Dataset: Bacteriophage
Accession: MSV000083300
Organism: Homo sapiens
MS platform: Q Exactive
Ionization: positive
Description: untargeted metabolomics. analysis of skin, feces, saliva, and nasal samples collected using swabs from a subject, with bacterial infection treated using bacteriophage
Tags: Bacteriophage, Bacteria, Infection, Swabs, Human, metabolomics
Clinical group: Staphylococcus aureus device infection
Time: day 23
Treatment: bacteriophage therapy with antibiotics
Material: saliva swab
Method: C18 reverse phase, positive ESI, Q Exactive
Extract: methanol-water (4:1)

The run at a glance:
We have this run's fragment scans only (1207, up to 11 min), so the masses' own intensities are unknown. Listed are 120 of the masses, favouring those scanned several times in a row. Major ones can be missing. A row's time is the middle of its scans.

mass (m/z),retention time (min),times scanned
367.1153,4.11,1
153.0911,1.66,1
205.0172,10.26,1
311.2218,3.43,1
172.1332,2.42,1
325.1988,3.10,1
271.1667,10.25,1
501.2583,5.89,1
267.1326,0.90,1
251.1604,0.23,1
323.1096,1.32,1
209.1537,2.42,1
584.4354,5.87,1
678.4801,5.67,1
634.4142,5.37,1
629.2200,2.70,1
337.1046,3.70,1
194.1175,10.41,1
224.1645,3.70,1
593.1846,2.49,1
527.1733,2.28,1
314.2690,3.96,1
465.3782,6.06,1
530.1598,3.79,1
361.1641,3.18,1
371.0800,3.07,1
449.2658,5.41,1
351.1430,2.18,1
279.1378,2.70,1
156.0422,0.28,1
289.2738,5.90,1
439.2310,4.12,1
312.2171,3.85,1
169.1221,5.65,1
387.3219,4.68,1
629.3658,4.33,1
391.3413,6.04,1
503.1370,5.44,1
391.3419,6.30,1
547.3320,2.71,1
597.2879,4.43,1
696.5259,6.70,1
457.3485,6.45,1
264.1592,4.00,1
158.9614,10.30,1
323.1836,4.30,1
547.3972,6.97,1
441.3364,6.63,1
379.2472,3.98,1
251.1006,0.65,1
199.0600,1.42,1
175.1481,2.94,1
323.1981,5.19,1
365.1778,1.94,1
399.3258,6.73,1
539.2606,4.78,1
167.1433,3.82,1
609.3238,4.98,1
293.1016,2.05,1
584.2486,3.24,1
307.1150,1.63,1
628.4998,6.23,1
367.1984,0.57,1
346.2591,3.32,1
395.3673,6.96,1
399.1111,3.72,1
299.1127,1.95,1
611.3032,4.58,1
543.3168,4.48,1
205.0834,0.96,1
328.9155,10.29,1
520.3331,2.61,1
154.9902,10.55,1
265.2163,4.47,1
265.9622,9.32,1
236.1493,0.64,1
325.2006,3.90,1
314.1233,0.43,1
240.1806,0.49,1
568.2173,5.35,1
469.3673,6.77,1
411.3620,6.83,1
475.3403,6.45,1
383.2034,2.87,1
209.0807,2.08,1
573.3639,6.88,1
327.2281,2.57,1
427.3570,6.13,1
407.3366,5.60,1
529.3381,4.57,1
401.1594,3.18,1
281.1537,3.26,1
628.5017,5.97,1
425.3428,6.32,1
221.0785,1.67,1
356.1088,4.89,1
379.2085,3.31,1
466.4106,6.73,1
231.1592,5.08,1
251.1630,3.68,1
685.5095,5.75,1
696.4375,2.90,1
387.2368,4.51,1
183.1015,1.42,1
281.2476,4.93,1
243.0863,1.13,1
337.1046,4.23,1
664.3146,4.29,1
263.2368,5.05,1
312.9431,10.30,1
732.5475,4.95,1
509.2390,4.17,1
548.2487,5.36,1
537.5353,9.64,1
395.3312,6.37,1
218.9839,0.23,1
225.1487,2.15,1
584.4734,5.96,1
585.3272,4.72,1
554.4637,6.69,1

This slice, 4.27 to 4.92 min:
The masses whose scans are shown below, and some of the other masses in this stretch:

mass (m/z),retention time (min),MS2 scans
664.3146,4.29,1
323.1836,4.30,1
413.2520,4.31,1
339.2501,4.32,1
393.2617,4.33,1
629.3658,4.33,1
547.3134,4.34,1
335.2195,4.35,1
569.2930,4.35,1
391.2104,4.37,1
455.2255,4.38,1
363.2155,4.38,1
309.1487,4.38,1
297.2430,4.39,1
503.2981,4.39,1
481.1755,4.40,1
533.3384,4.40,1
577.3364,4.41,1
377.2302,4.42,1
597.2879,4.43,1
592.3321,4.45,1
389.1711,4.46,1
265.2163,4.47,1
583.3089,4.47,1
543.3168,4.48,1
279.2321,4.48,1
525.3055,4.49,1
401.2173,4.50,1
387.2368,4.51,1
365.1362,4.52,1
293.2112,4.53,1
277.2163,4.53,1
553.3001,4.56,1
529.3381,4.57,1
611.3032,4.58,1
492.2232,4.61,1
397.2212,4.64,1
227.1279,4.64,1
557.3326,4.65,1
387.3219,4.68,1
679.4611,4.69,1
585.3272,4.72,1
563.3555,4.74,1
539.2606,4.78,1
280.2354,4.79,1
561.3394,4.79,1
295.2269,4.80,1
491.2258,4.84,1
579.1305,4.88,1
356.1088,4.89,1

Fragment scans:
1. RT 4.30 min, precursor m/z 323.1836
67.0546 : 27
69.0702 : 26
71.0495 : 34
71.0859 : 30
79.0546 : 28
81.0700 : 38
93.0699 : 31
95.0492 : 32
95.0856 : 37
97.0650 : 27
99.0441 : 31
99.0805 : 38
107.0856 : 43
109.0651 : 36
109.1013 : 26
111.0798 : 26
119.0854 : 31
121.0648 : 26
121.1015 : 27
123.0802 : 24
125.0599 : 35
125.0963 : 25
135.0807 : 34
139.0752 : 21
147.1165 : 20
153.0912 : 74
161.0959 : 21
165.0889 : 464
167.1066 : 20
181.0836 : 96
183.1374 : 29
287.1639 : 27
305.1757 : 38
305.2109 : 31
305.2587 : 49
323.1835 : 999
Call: By mass alone: 153.0912 C9H13O2+, 135.0807 C9H11O+, 125.0963 C8H13O+, 125.0599 C7H9O2+, 123.0802 C8H11O+, 121.1015 C9H13+, 121.0648 C8H9O+, 119.0854 C9H11+, 109.1013 C8H13+, 109.0651 C7H9O+, 107.0856 C8H11+, 99.0805 C6H11O+, 99.0441 C5H7O2+, 97.0650 C6H9O+, 95.0856 C7H11+, 95.0492 C6H7O+, 93.0699 C7H9+, 81.0700 C6H9+, 79.0546 C6H7+, 71.0859 C5H11+, 71.0495 C4H7O+, 69.0702 C5H9+, 67.0546 C5H7+.

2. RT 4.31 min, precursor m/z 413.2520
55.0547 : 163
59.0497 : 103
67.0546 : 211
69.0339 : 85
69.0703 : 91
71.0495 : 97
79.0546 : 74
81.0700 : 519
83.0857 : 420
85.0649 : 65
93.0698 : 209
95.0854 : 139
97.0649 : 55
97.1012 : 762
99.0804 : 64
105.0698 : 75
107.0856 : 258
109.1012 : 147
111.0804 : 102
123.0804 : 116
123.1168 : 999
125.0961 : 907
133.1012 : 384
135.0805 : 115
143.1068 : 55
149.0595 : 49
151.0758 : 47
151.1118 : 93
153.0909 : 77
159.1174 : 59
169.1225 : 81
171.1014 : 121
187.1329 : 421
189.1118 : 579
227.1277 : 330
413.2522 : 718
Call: Tentative composition C22H37O7+. Confidence 0.56.
Peaks:
- m/z 55.0547 C4H7+
- m/z 59.0497 C3H7O+
- m/z 67.0546 C5H7+
- m/z 69.0339 C4H5O+
- m/z 69.0703 C5H9+
- m/z 71.0495 C4H7O+
- m/z 79.0546 C6H7+
- m/z 81.0700 C6H9+
- m/z 83.0857 C6H11+
- m/z 85.0649 C5H9O+
- m/z 93.0698 C7H9+
- m/z 95.0854 C7H11+
- m/z 97.0649 C6H9O+
- m/z 97.1012 C7H13+
- m/z 99.0804 C6H11O+
- m/z 105.0698 C8H9+
- m/z 107.0856 C8H11+
- m/z 109.1012 C8H13+
- m/z 111.0804 C7H11O+
- m/z 123.0804 C8H11O+
- m/z 123.1168 C9H15+
- m/z 125.0961 C8H13O+
- m/z 133.1012 C10H13+
- m/z 135.0805 C9H11O+
- m/z 143.1068 C8H15O2+
- m/z 149.0595 C9H9O2+
- m/z 151.0758 C9H11O2+
- m/z 151.1118 C10H15O+
- m/z 153.0909 C9H13O2+
- m/z 159.1174 C12H15+
- m/z 169.1225 C10H17O2+
- m/z 171.1014 C9H15O3+
- m/z 187.1329 C10H19O3+
- m/z 189.1118 C9H17O4+
- m/z 227.1277 C12H19O4+
- m/z 413.2522 C22H37O7+ precursor

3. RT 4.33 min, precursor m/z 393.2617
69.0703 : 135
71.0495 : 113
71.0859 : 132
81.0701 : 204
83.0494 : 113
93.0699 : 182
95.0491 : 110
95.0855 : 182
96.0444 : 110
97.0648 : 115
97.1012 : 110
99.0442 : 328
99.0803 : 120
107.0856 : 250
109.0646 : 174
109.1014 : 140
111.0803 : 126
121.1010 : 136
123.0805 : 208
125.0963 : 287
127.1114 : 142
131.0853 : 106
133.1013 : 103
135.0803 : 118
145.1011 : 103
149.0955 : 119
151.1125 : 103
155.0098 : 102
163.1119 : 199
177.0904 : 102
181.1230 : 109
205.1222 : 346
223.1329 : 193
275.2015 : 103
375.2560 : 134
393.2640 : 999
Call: Tentative composition C23H37O5+. This scan alone may not settle the call. Confidence 0.75.
Peaks:
- m/z 69.0703 C5H9+
- m/z 71.0495 C4H7O+
- m/z 71.0859 C5H11+
- m/z 81.0701 C6H9+
- m/z 83.0494 C5H7O+
- m/z 93.0699 C7H9+
- m/z 95.0491 C6H7O+
- m/z 95.0855 C7H11+
- m/z 97.0648 C6H9O+
- m/z 97.1012 C7H13+
- m/z 99.0442 C5H7O2+
- m/z 99.0803 C6H11O+
- m/z 107.0856 C8H11+
- m/z 109.0646 C7H9O+
- m/z 109.1014 C8H13+
- m/z 111.0803 C7H11O+
- m/z 121.1010 C9H13+
- m/z 123.0805 C8H11O+
- m/z 125.0963 C8H13O+
- m/z 127.1114 C8H15O+
- m/z 131.0853 C10H11+
- m/z 133.1013 C10H13+
- m/z 135.0803 C9H11O+
- m/z 145.1011 C11H13+
- m/z 149.0955 C10H13O+
- m/z 151.1125 C10H15O+
- m/z 163.1119 C11H15O+
- m/z 177.0904 C11H13O2+
- m/z 181.1230 C11H17O2+
- m/z 205.1222 C13H17O2+
- m/z 223.1329 C13H19O3+
- m/z 275.2015 C18H27O2+
- m/z 393.2640 C23H37O5+ precursor

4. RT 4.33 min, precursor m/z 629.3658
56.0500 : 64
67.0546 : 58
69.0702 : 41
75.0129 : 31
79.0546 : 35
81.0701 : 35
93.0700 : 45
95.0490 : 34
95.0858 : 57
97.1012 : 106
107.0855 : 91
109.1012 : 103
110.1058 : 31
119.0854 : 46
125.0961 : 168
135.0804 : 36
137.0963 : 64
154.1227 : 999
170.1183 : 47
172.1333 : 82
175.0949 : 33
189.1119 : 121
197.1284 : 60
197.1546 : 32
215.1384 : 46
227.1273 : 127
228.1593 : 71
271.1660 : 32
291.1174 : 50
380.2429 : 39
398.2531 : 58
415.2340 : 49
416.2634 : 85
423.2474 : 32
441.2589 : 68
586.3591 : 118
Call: Likely formula C31H52N2O11 ([M+H]+, ion C31H53N2O11+). Confidence 0.79.
Peaks:
- m/z 56.0500 C3H6N+
- m/z 67.0546 C5H7+
- m/z 69.0702 C5H9+
- m/z 93.0700 C7H9+
- m/z 95.0858 C7H11+
- m/z 97.1012 C7H13+
- m/z 107.0855 C8H11+
- m/z 109.1012 C8H13+
- m/z 119.0854 C9H11+
- m/z 125.0961 C8H13O+
- m/z 137.0963 C9H13O+
- m/z 154.1227 C9H16NO+
- m/z 170.1183 C9H16NO2+
- m/z 172.1333 C9H18NO2+
- m/z 189.1119 C9H17O4+
- m/z 197.1284 C10H17N2O2+
- m/z 215.1384 C10H19N2O3+
- m/z 227.1273 C12H19O4+
- m/z 228.1593 C12H22NO3+
- m/z 291.1174 C23H15+
- m/z 398.2531 C21H36NO6+
- m/z 415.2340 C21H35O8+
- m/z 416.2634 C21H38NO7+
- m/z 441.2589 C22H37N2O7+
- m/z 586.3591 C30H52NO10+ loss of HNCO

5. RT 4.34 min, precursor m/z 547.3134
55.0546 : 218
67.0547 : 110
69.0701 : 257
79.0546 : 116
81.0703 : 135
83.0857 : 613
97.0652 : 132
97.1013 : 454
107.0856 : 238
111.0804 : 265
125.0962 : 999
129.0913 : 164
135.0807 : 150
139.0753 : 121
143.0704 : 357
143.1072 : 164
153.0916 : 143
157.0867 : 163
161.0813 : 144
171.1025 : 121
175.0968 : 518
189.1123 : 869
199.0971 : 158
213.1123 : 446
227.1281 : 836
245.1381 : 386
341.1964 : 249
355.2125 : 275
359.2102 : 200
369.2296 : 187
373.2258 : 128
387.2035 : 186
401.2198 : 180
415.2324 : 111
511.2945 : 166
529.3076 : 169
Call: Tentative composition C27H47O11+.
Peaks:
- m/z 55.0546 C4H7+
- m/z 67.0547 C5H7+
- m/z 69.0701 C5H9+
- m/z 79.0546 C6H7+
- m/z 81.0703 C6H9+
- m/z 83.0857 C6H11+
- m/z 97.0652 C6H9O+
- m/z 97.1013 C7H13+
- m/z 107.0856 C8H11+
- m/z 111.0804 C7H11O+
- m/z 125.0962 C8H13O+
- m/z 129.0913 C7H13O2+
- m/z 135.0807 C9H11O+
- m/z 139.0753 C8H11O2+
- m/z 143.0704 C7H11O3+
- m/z 143.1072 C8H15O2+
- m/z 153.0916 C9H13O2+
- m/z 157.0867 C8H13O3+
- m/z 161.0813 C7H13O4+
- m/z 171.1025 C9H15O3+
- m/z 175.0968 C8H15O4+
- m/z 189.1123 C9H17O4+
- m/z 199.0971 C10H15O4+
- m/z 213.1123 C11H17O4+
- m/z 227.1281 C12H19O4+
- m/z 245.1381 C12H21O5+
- m/z 341.1964 C18H29O6+
- m/z 355.2125 C19H31O6+
- m/z 415.2324 C21H35O8+

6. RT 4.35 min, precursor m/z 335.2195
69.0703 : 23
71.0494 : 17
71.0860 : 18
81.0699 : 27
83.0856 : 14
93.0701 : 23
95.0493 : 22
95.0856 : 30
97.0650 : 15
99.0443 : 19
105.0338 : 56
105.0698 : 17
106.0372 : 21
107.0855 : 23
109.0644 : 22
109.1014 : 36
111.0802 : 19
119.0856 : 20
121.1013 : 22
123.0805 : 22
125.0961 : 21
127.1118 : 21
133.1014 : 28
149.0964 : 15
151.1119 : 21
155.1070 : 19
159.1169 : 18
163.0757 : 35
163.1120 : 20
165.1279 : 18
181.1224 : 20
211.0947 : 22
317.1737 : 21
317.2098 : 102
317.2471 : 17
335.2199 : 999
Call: Tentative composition C18H32NaO4+. Another ion of the same compound would help confirm this. Confidence 0.77.
Peaks:
- m/z 69.0703 C5H9+
- m/z 71.0494 C4H7O+
- m/z 71.0860 C5H11+
- m/z 81.0699 C6H9+
- m/z 83.0856 C6H11+
- m/z 93.0701 C7H9+
- m/z 95.0493 C6H7O+
- m/z 95.0856 C7H11+
- m/z 97.0650 C6H9O+
- m/z 99.0443 C5H7O2+
- m/z 105.0338 C7H5O+
- m/z 105.0698 C8H9+
- m/z 107.0855 C8H11+
- m/z 109.0644 C7H9O+
- m/z 109.1014 C8H13+
- m/z 111.0802 C7H11O+
- m/z 119.0856 C9H11+
- m/z 121.1013 C9H13+
- m/z 123.0805 C8H11O+
- m/z 125.0961 C8H13O+
- m/z 127.1118 C8H15O+
- m/z 133.1014 C10H13+
- m/z 149.0964 C10H13O+
- m/z 151.1119 C10H15O+
- m/z 155.1070 C9H15O2+
- m/z 159.1169 C12H15+
- m/z 163.0757 C10H11O2+
- m/z 163.1120 C11H15O+
- m/z 165.1279 C11H17O+
- m/z 181.1224 C11H17O2+
- m/z 211.0947 C9H16NaO4+
- m/z 317.2098 C18H30NaO3+ loss of H2O
- m/z 335.2199 C18H32NaO4+ precursor

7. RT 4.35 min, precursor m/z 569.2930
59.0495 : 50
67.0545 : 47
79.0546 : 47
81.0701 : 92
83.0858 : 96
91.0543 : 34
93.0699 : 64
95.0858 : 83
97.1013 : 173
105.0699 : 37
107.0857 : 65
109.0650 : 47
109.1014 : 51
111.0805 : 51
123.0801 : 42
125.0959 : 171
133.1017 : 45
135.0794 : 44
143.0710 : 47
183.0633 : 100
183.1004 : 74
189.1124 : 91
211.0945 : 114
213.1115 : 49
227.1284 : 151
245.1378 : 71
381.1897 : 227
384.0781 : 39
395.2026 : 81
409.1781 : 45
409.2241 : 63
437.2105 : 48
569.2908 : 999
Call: Tentative composition C27H46NaO11+. Confidence 0.64.
Peaks:
- m/z 59.0495 C3H7O+
- m/z 67.0545 C5H7+
- m/z 79.0546 C6H7+
- m/z 81.0701 C6H9+
- m/z 83.0858 C6H11+
- m/z 91.0543 C7H7+
- m/z 93.0699 C7H9+
- m/z 95.0858 C7H11+
- m/z 97.1013 C7H13+
- m/z 105.0699 C8H9+
- m/z 107.0857 C8H11+
- m/z 109.0650 C7H9O+
- m/z 109.1014 C8H13+
- m/z 111.0805 C7H11O+
- m/z 123.0801 C8H11O+
- m/z 125.0959 C8H13O+
- m/z 133.1017 C10H13+
- m/z 143.0710 C7H11O3+
- m/z 183.0633 C7H12NaO4+
- m/z 189.1124 C9H17O4+
- m/z 211.0945 C9H16NaO4+
- m/z 213.1115 C11H17O4+
- m/z 227.1284 C12H19O4+
- m/z 245.1378 C12H21O5+
- m/z 569.2908 C27H46NaO11+ precursor

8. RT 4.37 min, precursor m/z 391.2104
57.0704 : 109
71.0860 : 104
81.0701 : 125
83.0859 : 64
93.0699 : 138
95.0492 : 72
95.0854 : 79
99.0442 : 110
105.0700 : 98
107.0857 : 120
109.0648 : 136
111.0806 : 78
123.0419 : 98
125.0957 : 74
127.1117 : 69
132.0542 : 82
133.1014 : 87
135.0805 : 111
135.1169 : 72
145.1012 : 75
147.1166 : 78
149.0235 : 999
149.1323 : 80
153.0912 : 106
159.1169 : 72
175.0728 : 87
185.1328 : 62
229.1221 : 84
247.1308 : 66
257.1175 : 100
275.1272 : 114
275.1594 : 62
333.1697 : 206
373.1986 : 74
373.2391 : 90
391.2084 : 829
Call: Tentative formulas, best first: C22H31O6+, score 0.68. Assuming C22H31O6+: assigned product ions: 333.1697 C19H25O5+, 275.1272 C16H19O4+, 257.1175 C16H17O3+, 229.1221 C15H17O2+, 185.1328 C14H17+, 159.1169 C12H15+, 153.0912 C9H13O2+, 149.1323 C11H17+, 149.0235 C8H5O3+, 147.1166 C11H15+, 145.1012 C11H13+, 135.1169 C10H15+, 135.0805 C9H11O+, 133.1014 C10H13+, 127.1117 C8H15O+, 125.0957 C8H13O+, 111.0806 C7H11O+, 109.0648 C7H9O+, 107.0857 C8H11+, 105.0700 C8H9+, 99.0442 C5H7O2+, 95.0854 C7H11+, 95.0492 C6H7O+, 93.0699 C7H9+, 83.0859 C6H11+, 81.0701 C6H9+, 71.0860 C5H11+, 57.0704 C4H9+.

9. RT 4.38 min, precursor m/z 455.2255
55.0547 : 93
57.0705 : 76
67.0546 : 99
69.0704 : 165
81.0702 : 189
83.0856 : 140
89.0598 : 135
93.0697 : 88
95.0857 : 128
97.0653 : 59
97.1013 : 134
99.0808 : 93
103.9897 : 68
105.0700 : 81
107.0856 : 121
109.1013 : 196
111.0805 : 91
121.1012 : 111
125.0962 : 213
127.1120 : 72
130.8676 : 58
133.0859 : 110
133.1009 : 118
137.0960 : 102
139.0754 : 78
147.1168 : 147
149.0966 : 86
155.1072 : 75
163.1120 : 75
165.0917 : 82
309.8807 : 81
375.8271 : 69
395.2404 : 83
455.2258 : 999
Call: Tentative composition C21H36NaO9+. Another ion of the same compound would help confirm this. Confidence 0.63.
Peaks:
- m/z 55.0547 C4H7+
- m/z 57.0705 C4H9+
- m/z 67.0546 C5H7+
- m/z 69.0704 C5H9+
- m/z 81.0702 C6H9+
- m/z 83.0856 C6H11+
- m/z 89.0598 C4H9O2+
- m/z 93.0697 C7H9+
- m/z 95.0857 C7H11+
- m/z 97.0653 C6H9O+
- m/z 97.1013 C7H13+
- m/z 99.0808 C6H11O+
- m/z 105.0700 C8H9+
- m/z 107.0856 C8H11+
- m/z 109.1013 C8H13+
- m/z 111.0805 C7H11O+
- m/z 121.1012 C9H13+
- m/z 125.0962 C8H13O+
- m/z 127.1120 C8H15O+
- m/z 133.0859 C6H13O3+
- m/z 133.1009 C10H13+
- m/z 137.0960 C9H13O+
- m/z 139.0754 C8H11O2+
- m/z 147.1168 C11H15+
- m/z 149.0966 C10H13O+
- m/z 155.1072 C9H15O2+
- m/z 163.1120 C11H15O+
- m/z 165.0917 C10H13O2+
- m/z 455.2258 C21H36NaO9+ precursor

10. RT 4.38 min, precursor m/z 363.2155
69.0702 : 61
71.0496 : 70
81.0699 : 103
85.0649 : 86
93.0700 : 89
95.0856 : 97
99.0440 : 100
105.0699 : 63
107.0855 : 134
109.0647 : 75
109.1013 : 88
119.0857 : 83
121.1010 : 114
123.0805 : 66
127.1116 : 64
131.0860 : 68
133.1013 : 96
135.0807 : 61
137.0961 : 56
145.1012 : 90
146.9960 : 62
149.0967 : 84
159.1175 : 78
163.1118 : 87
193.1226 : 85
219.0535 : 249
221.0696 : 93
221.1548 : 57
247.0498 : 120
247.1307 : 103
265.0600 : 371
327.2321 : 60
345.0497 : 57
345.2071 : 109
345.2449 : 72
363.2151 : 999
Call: By mass alone: 163.1118 C11H15O+, 159.1175 C12H15+, 149.0967 C10H13O+, 145.1012 C11H13+, 137.0961 C9H13O+, 135.0807 C9H11O+, 133.1013 C10H13+, 131.0860 C10H11+, 127.1116 C8H15O+, 123.0805 C8H11O+, 121.1010 C9H13+, 119.0857 C9H11+, 109.1013 C8H13+, 109.0647 C7H9O+, 107.0855 C8H11+, 105.0699 C8H9+, 99.0440 C5H7O2+, 95.0856 C7H11+, 93.0700 C7H9+, 85.0649 C5H9O+, 81.0699 C6H9+, 71.0496 C4H7O+, 69.0702 C5H9+.

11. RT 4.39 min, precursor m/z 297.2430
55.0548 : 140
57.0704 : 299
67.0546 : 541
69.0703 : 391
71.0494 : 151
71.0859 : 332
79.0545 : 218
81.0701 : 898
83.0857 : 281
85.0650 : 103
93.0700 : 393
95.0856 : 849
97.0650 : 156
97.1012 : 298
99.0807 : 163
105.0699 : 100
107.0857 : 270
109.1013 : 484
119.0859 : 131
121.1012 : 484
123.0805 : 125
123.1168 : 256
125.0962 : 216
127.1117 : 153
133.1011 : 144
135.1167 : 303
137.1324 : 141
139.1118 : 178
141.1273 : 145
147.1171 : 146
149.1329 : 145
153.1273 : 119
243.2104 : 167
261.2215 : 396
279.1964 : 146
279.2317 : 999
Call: A weak lead: FA 18:1;O2, C18H34O4, [M+H-H2O]+. Confidence 0.54.
Peaks:
- m/z 55.0548 C4H7+
- m/z 57.0704 C4H9+
- m/z 67.0546 C5H7+
- m/z 69.0703 C5H9+
- m/z 71.0494 C4H7O+
- m/z 71.0859 C5H11+
- m/z 79.0545 C6H7+
- m/z 81.0701 C6H9+
- m/z 83.0857 C6H11+
- m/z 85.0650 C5H9O+
- m/z 93.0700 C7H9+
- m/z 95.0856 C7H11+
- m/z 97.0650 C6H9O+
- m/z 97.1012 C7H13+
- m/z 99.0807 C6H11O+
- m/z 105.0699 C8H9+
- m/z 107.0857 C8H11+
- m/z 109.1013 C8H13+
- m/z 119.0859 C9H11+
- m/z 121.1012 C9H13+
- m/z 123.0805 C8H11O+
- m/z 123.1168 C9H15+
- m/z 125.0962 C8H13O+
- m/z 127.1117 C8H15O+
- m/z 133.1011 C10H13+
- m/z 135.1167 C10H15+
- m/z 137.1324 C10H17+
- m/z 139.1118 C9H15O+
- m/z 141.1273 C9H17O+
- m/z 147.1171 C11H15+
- m/z 149.1329 C11H17+
- m/z 153.1273 C10H17O+
- m/z 243.2104 C18H27+ loss of 3 H2O
- m/z 261.2215 C18H29O+ loss of 2 H2O
- m/z 279.2317 C18H31O2+ loss of H2O

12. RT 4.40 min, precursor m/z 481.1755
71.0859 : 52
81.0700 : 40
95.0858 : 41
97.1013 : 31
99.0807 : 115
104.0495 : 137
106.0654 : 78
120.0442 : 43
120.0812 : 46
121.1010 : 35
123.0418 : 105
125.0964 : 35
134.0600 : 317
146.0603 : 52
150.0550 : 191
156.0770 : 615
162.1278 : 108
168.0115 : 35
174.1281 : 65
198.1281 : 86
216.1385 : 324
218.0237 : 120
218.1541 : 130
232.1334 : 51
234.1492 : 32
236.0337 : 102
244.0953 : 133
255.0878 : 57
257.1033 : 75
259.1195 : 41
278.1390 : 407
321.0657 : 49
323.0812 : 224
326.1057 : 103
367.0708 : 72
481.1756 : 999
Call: Likely formula C21H28N4O7S ([M+H]+, ion C21H29N4O7S+). Confidence 0.78.
Peaks:
- m/z 71.0859 C5H11+
- m/z 81.0700 C6H9+
- m/z 95.0858 C7H11+
- m/z 97.1013 C7H13+
- m/z 99.0807 C6H11O+
- m/z 104.0495 C7H6N+
- m/z 106.0654 C7H8N+
- m/z 120.0442 C7H6NO+
- m/z 120.0812 C8H10N+
- m/z 121.1010 C9H13+
- m/z 123.0418 C5H5N3O+•
- m/z 125.0964 C8H13O+
- m/z 134.0600 C8H8NO+
- m/z 146.0603 C9H8NO+
- m/z 150.0550 C8H8NO2+
- m/z 156.0770 C6H10N3O2+
- m/z 162.1278 C11H16N+
- m/z 168.0115 C7H6NO2S+
- m/z 174.1281 C12H16N+
- m/z 198.1281 C14H16N+
- m/z 216.1385 C14H18NO+
- m/z 218.1541 C14H20NO+
- m/z 232.1334 C14H18NO2+
- m/z 234.1492 C14H20NO2+
- m/z 255.0878 C13H11N4O2+
- m/z 257.1033 C13H13N4O2+
- m/z 259.1195 C13H15N4O2+
- m/z 278.1390 C15H20NO4+
- m/z 321.0657 C13H13N4O4S+
- m/z 323.0812 C13H15N4O4S+
- m/z 326.1057 C15H20NO5S+
- m/z 367.0708 C14H15N4O6S+
- m/z 481.1756 C21H29N4O7S+ precursor

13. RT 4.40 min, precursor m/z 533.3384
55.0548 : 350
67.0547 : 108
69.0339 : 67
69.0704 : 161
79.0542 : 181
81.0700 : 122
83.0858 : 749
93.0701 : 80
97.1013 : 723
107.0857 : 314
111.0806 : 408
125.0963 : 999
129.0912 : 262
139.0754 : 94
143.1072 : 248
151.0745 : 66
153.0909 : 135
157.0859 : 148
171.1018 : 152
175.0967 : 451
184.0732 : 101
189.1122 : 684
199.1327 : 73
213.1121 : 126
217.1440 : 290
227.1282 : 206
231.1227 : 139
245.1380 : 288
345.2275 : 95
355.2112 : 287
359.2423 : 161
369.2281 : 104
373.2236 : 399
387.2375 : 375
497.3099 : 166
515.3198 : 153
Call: By mass alone: 171.1018 C9H15O3+, 157.0859 C8H13O3+, 143.1072 C8H15O2+, 129.0912 C7H13O2+, 125.0963 C8H13O+, 111.0806 C7H11O+, 107.0857 C8H11+, 97.1013 C7H13+, 93.0701 C7H9+, 83.0858 C6H11+, 81.0700 C6H9+, 79.0542 C6H7+, 69.0704 C5H9+, 69.0339 C4H5O+, 67.0547 C5H7+, 55.0548 C4H7+.

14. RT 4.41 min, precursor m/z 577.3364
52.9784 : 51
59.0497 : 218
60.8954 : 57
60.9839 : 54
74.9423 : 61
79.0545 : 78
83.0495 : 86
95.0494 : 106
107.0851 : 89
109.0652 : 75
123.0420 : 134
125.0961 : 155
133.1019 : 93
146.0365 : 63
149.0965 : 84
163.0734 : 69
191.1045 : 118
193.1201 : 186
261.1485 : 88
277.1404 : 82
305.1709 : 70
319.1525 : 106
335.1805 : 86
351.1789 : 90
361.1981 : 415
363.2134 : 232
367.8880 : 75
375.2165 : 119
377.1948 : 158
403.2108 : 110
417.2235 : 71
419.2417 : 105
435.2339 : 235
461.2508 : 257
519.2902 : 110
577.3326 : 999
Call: Likely formula C30H50O9 ([M+Na]+, ion C30H50NaO9+). Confidence 0.85.
Peaks:
- m/z 59.0497 C3H7O+
- m/z 79.0545 C6H7+
- m/z 83.0495 C5H7O+
- m/z 95.0494 C6H7O+
- m/z 107.0851 C8H11+
- m/z 109.0652 C7H9O+
- m/z 123.0420 C5H8NaO2+
- m/z 125.0961 C8H13O+
- m/z 133.1019 C10H13+
- m/z 146.0365 C9H6O2+•
- m/z 149.0965 C10H13O+
- m/z 163.0734 C8H12NaO2+
- m/z 191.1045 C10H16NaO2+
- m/z 193.1201 C10H18NaO2+
- m/z 261.1485 C16H21O3+
- m/z 277.1404 C14H22NaO4+
- m/z 319.1525 C16H24NaO5+
- m/z 351.1789 C17H28NaO6+
- m/z 361.1981 C19H30NaO5+
- m/z 363.2134 C19H32NaO5+
- m/z 375.2165 C22H31O5+
- m/z 403.2108 C21H32NaO6+
- m/z 417.2235 C22H34NaO6+
- m/z 435.2339 C22H36NaO7+
- m/z 461.2508 C24H38NaO7+
- m/z 577.3326 C30H50NaO9+ precursor

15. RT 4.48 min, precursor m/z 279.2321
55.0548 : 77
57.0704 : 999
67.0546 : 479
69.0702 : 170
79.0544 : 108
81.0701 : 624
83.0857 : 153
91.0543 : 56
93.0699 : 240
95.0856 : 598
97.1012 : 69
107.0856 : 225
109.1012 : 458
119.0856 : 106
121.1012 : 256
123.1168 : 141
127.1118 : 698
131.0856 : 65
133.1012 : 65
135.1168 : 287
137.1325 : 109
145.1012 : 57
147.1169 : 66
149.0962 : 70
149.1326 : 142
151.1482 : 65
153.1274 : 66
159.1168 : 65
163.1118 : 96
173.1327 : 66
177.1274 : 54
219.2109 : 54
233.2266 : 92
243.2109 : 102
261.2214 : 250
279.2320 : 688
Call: Composition C18H31O2+; not identified further. Confidence 1.00.
Peaks:
- m/z 55.0548 C4H7+
- m/z 57.0704 C4H9+
- m/z 67.0546 C5H7+
- m/z 69.0702 C5H9+
- m/z 79.0544 C6H7+
- m/z 81.0701 C6H9+
- m/z 83.0857 C6H11+
- m/z 91.0543 C7H7+
- m/z 93.0699 C7H9+
- m/z 95.0856 C7H11+
- m/z 97.1012 C7H13+
- m/z 107.0856 C8H11+
- m/z 109.1012 C8H13+
- m/z 119.0856 C9H11+
- m/z 121.1012 C9H13+
- m/z 123.1168 C9H15+
- m/z 127.1118 C8H15O+
- m/z 131.0856 C10H11+
- m/z 133.1012 C10H13+
- m/z 135.1168 C10H15+
- m/z 137.1325 C10H17+
- m/z 145.1012 C11H13+
- m/z 147.1169 C11H15+
- m/z 149.0962 C10H13O+
- m/z 149.1326 C11H17+
- m/z 151.1482 C11H19+
- m/z 153.1274 C10H17O+
- m/z 163.1118 C11H15O+
- m/z 177.1274 C12H17O+
- m/z 219.2109 C16H27+ loss of C2H4O2
- m/z 233.2266 C17H29+ loss of CH2O2
- m/z 243.2109 C18H27+ loss of 2 H2O
- m/z 261.2214 C18H29O+ loss of H2O
- m/z 279.2320 C18H31O2+ precursor

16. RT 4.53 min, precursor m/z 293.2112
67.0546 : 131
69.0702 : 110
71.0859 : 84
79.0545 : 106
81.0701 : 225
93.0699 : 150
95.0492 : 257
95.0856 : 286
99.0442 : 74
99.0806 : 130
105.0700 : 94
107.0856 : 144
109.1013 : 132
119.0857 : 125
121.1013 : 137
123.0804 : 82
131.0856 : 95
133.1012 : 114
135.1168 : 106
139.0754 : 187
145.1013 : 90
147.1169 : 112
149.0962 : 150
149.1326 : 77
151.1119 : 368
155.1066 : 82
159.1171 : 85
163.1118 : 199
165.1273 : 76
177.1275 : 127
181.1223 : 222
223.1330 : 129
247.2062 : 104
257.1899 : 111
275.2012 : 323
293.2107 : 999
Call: Composition C18H29O3+; not identified further. Confidence 1.00.
Peaks:
- m/z 67.0546 C5H7+
- m/z 69.0702 C5H9+
- m/z 71.0859 C5H11+
- m/z 79.0545 C6H7+
- m/z 81.0701 C6H9+
- m/z 93.0699 C7H9+
- m/z 95.0492 C6H7O+
- m/z 95.0856 C7H11+
- m/z 99.0442 C5H7O2+
- m/z 99.0806 C6H11O+
- m/z 105.0700 C8H9+
- m/z 107.0856 C8H11+
- m/z 109.1013 C8H13+
- m/z 119.0857 C9H11+
- m/z 121.1013 C9H13+
- m/z 123.0804 C8H11O+
- m/z 131.0856 C10H11+
- m/z 133.1012 C10H13+
- m/z 135.1168 C10H15+
- m/z 139.0754 C8H11O2+
- m/z 145.1013 C11H13+
- m/z 147.1169 C11H15+
- m/z 149.0962 C10H13O+
- m/z 149.1326 C11H17+
- m/z 151.1119 C10H15O+
- m/z 155.1066 C9H15O2+
- m/z 159.1171 C12H15+
- m/z 163.1118 C11H15O+
- m/z 165.1273 C11H17O+
- m/z 177.1275 C12H17O+
- m/z 181.1223 C11H17O2+
- m/z 223.1330 C13H19O3+ loss of C5H10
- m/z 247.2062 C17H27O+ loss of CH2O2
- m/z 257.1899 C18H25O+ loss of 2 H2O
- m/z 275.2012 C18H27O2+ loss of H2O
- m/z 293.2107 C18H29O3+ precursor

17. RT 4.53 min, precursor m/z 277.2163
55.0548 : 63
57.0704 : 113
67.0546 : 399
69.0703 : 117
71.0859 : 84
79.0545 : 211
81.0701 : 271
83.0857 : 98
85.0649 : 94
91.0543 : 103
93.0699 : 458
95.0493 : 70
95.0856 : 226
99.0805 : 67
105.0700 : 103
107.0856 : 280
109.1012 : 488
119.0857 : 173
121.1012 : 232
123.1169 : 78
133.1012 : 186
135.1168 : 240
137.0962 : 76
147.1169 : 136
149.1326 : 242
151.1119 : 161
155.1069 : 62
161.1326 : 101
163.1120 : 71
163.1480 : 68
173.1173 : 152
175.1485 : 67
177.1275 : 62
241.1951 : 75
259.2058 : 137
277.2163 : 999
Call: Composition C18H29O2+; not identified further. Confidence 1.00. Likely class: Fatty Acyls.
Peaks:
- m/z 55.0548 C4H7+
- m/z 57.0704 C4H9+
- m/z 67.0546 C5H7+
- m/z 69.0703 C5H9+
- m/z 71.0859 C5H11+
- m/z 79.0545 C6H7+
- m/z 81.0701 C6H9+
- m/z 83.0857 C6H11+
- m/z 85.0649 C5H9O+
- m/z 91.0543 C7H7+
- m/z 93.0699 C7H9+
- m/z 95.0493 C6H7O+
- m/z 95.0856 C7H11+
- m/z 99.0805 C6H11O+
- m/z 105.0700 C8H9+
- m/z 107.0856 C8H11+
- m/z 109.1012 C8H13+
- m/z 119.0857 C9H11+
- m/z 121.1012 C9H13+
- m/z 123.1169 C9H15+
- m/z 133.1012 C10H13+
- m/z 135.1168 C10H15+
- m/z 137.0962 C9H13O+
- m/z 147.1169 C11H15+
- m/z 149.1326 C11H17+
- m/z 151.1119 C10H15O+
- m/z 155.1069 C9H15O2+
- m/z 161.1326 C12H17+
- m/z 163.1120 C11H15O+
- m/z 163.1480 C12H19+
- m/z 175.1485 C13H19+
- m/z 177.1275 C12H17O+
- m/z 241.1951 C18H25+ loss of 2 H2O
- m/z 259.2058 C18H27O+ loss of H2O
- m/z 277.2163 C18H29O2+ precursor

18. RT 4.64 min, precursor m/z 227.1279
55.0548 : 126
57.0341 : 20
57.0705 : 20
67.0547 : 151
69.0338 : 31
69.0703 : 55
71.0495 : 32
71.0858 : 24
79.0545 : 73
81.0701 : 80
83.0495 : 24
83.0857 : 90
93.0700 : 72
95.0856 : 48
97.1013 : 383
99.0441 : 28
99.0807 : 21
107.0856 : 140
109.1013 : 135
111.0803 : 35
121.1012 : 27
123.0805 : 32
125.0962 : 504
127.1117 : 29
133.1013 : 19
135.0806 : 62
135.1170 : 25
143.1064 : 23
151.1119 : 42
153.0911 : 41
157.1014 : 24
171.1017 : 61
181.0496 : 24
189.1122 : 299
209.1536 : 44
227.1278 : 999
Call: Composition C12H19O4+; not identified further. May be an in-source fragment. Confidence 0.99.
Peaks:
- m/z 55.0548 C4H7+
- m/z 57.0341 C3H5O+
- m/z 57.0705 C4H9+
- m/z 67.0547 C5H7+
- m/z 69.0338 C4H5O+
- m/z 69.0703 C5H9+
- m/z 71.0495 C4H7O+
- m/z 71.0858 C5H11+
- m/z 79.0545 C6H7+
- m/z 81.0701 C6H9+
- m/z 83.0495 C5H7O+
- m/z 83.0857 C6H11+
- m/z 93.0700 C7H9+
- m/z 95.0856 C7H11+
- m/z 97.1013 C7H13+
- m/z 99.0441 C5H7O2+
- m/z 99.0807 C6H11O+
- m/z 107.0856 C8H11+
- m/z 109.1013 C8H13+
- m/z 111.0803 C7H11O+
- m/z 121.1012 C9H13+
- m/z 123.0805 C8H11O+
- m/z 125.0962 C8H13O+
- m/z 127.1117 C8H15O+
- m/z 135.0806 C9H11O+ loss of C3H8O3
- m/z 135.1170 C10H15+ loss of C2H4O4
- m/z 143.1064 C8H15O2+ loss of C4H4O2
- m/z 151.1119 C10H15O+ loss of C2H4O3
- m/z 153.0911 C9H13O2+ loss of C3H6O2
- m/z 171.1017 C9H15O3+ loss of C3H4O
- m/z 189.1122 C9H17O4+ loss of C3H2
- m/z 227.1278 C12H19O4+ precursor

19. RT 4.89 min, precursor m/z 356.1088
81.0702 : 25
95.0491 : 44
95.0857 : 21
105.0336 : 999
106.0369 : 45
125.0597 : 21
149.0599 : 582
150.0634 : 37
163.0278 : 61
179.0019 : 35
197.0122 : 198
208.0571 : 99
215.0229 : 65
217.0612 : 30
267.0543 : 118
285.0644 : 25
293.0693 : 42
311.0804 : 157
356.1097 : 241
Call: Tentative composition C17H23ClNO3S+. Confidence 0.69.
Peaks:
- m/z 95.0491 C6H7O+
- m/z 105.0336 C7H5O+
- m/z 149.0599 C9H9O2+
- m/z 356.1097 C17H23ClNO3S+ precursor

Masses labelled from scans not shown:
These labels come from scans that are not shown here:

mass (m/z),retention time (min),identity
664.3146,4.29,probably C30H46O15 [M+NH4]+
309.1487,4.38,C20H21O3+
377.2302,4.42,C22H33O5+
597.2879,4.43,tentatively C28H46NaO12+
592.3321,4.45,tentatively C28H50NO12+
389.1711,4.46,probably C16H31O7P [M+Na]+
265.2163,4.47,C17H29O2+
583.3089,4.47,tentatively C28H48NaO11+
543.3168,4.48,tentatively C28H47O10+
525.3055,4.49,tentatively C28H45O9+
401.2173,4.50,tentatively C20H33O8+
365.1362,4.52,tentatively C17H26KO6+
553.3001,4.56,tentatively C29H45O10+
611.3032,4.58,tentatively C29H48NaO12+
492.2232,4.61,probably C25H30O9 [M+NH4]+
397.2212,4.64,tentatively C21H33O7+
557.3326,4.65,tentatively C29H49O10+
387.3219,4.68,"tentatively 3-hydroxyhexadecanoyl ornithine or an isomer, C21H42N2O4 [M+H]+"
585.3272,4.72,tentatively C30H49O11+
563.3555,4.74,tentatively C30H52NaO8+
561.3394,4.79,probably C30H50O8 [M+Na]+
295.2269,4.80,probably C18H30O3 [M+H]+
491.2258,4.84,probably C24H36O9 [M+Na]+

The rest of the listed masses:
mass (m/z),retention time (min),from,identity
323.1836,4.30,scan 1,unassigned
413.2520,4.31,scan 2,tentatively C22H37O7+
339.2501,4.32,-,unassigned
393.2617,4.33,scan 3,tentatively C23H37O5+
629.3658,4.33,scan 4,probably C31H52N2O11 [M+H]+
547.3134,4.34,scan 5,tentatively C27H47O11+
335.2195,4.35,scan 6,tentatively C18H32NaO4+
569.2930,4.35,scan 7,tentatively C27H46NaO11+
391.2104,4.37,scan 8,unassigned
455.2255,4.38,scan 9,tentatively C21H36NaO9+
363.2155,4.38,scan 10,unassigned
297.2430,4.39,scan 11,"tentatively FA 18:1;O2, C18H34O4 [M+H-H2O]+"
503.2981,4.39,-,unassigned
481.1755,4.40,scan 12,probably C21H28N4O7S [M+H]+
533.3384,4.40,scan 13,unassigned
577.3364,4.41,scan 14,probably C30H50O9 [M+Na]+
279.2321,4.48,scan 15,C18H31O2+
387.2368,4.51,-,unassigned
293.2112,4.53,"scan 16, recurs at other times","C18H29O3+ (perhaps background, or a peak's tail)"
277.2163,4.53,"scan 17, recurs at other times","C18H29O2+ (perhaps background, or a peak's tail)"
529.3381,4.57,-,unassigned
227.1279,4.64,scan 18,C12H19O4+
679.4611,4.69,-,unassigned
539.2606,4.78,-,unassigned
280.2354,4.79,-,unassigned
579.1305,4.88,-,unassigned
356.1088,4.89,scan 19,tentatively C17H23ClNO3S+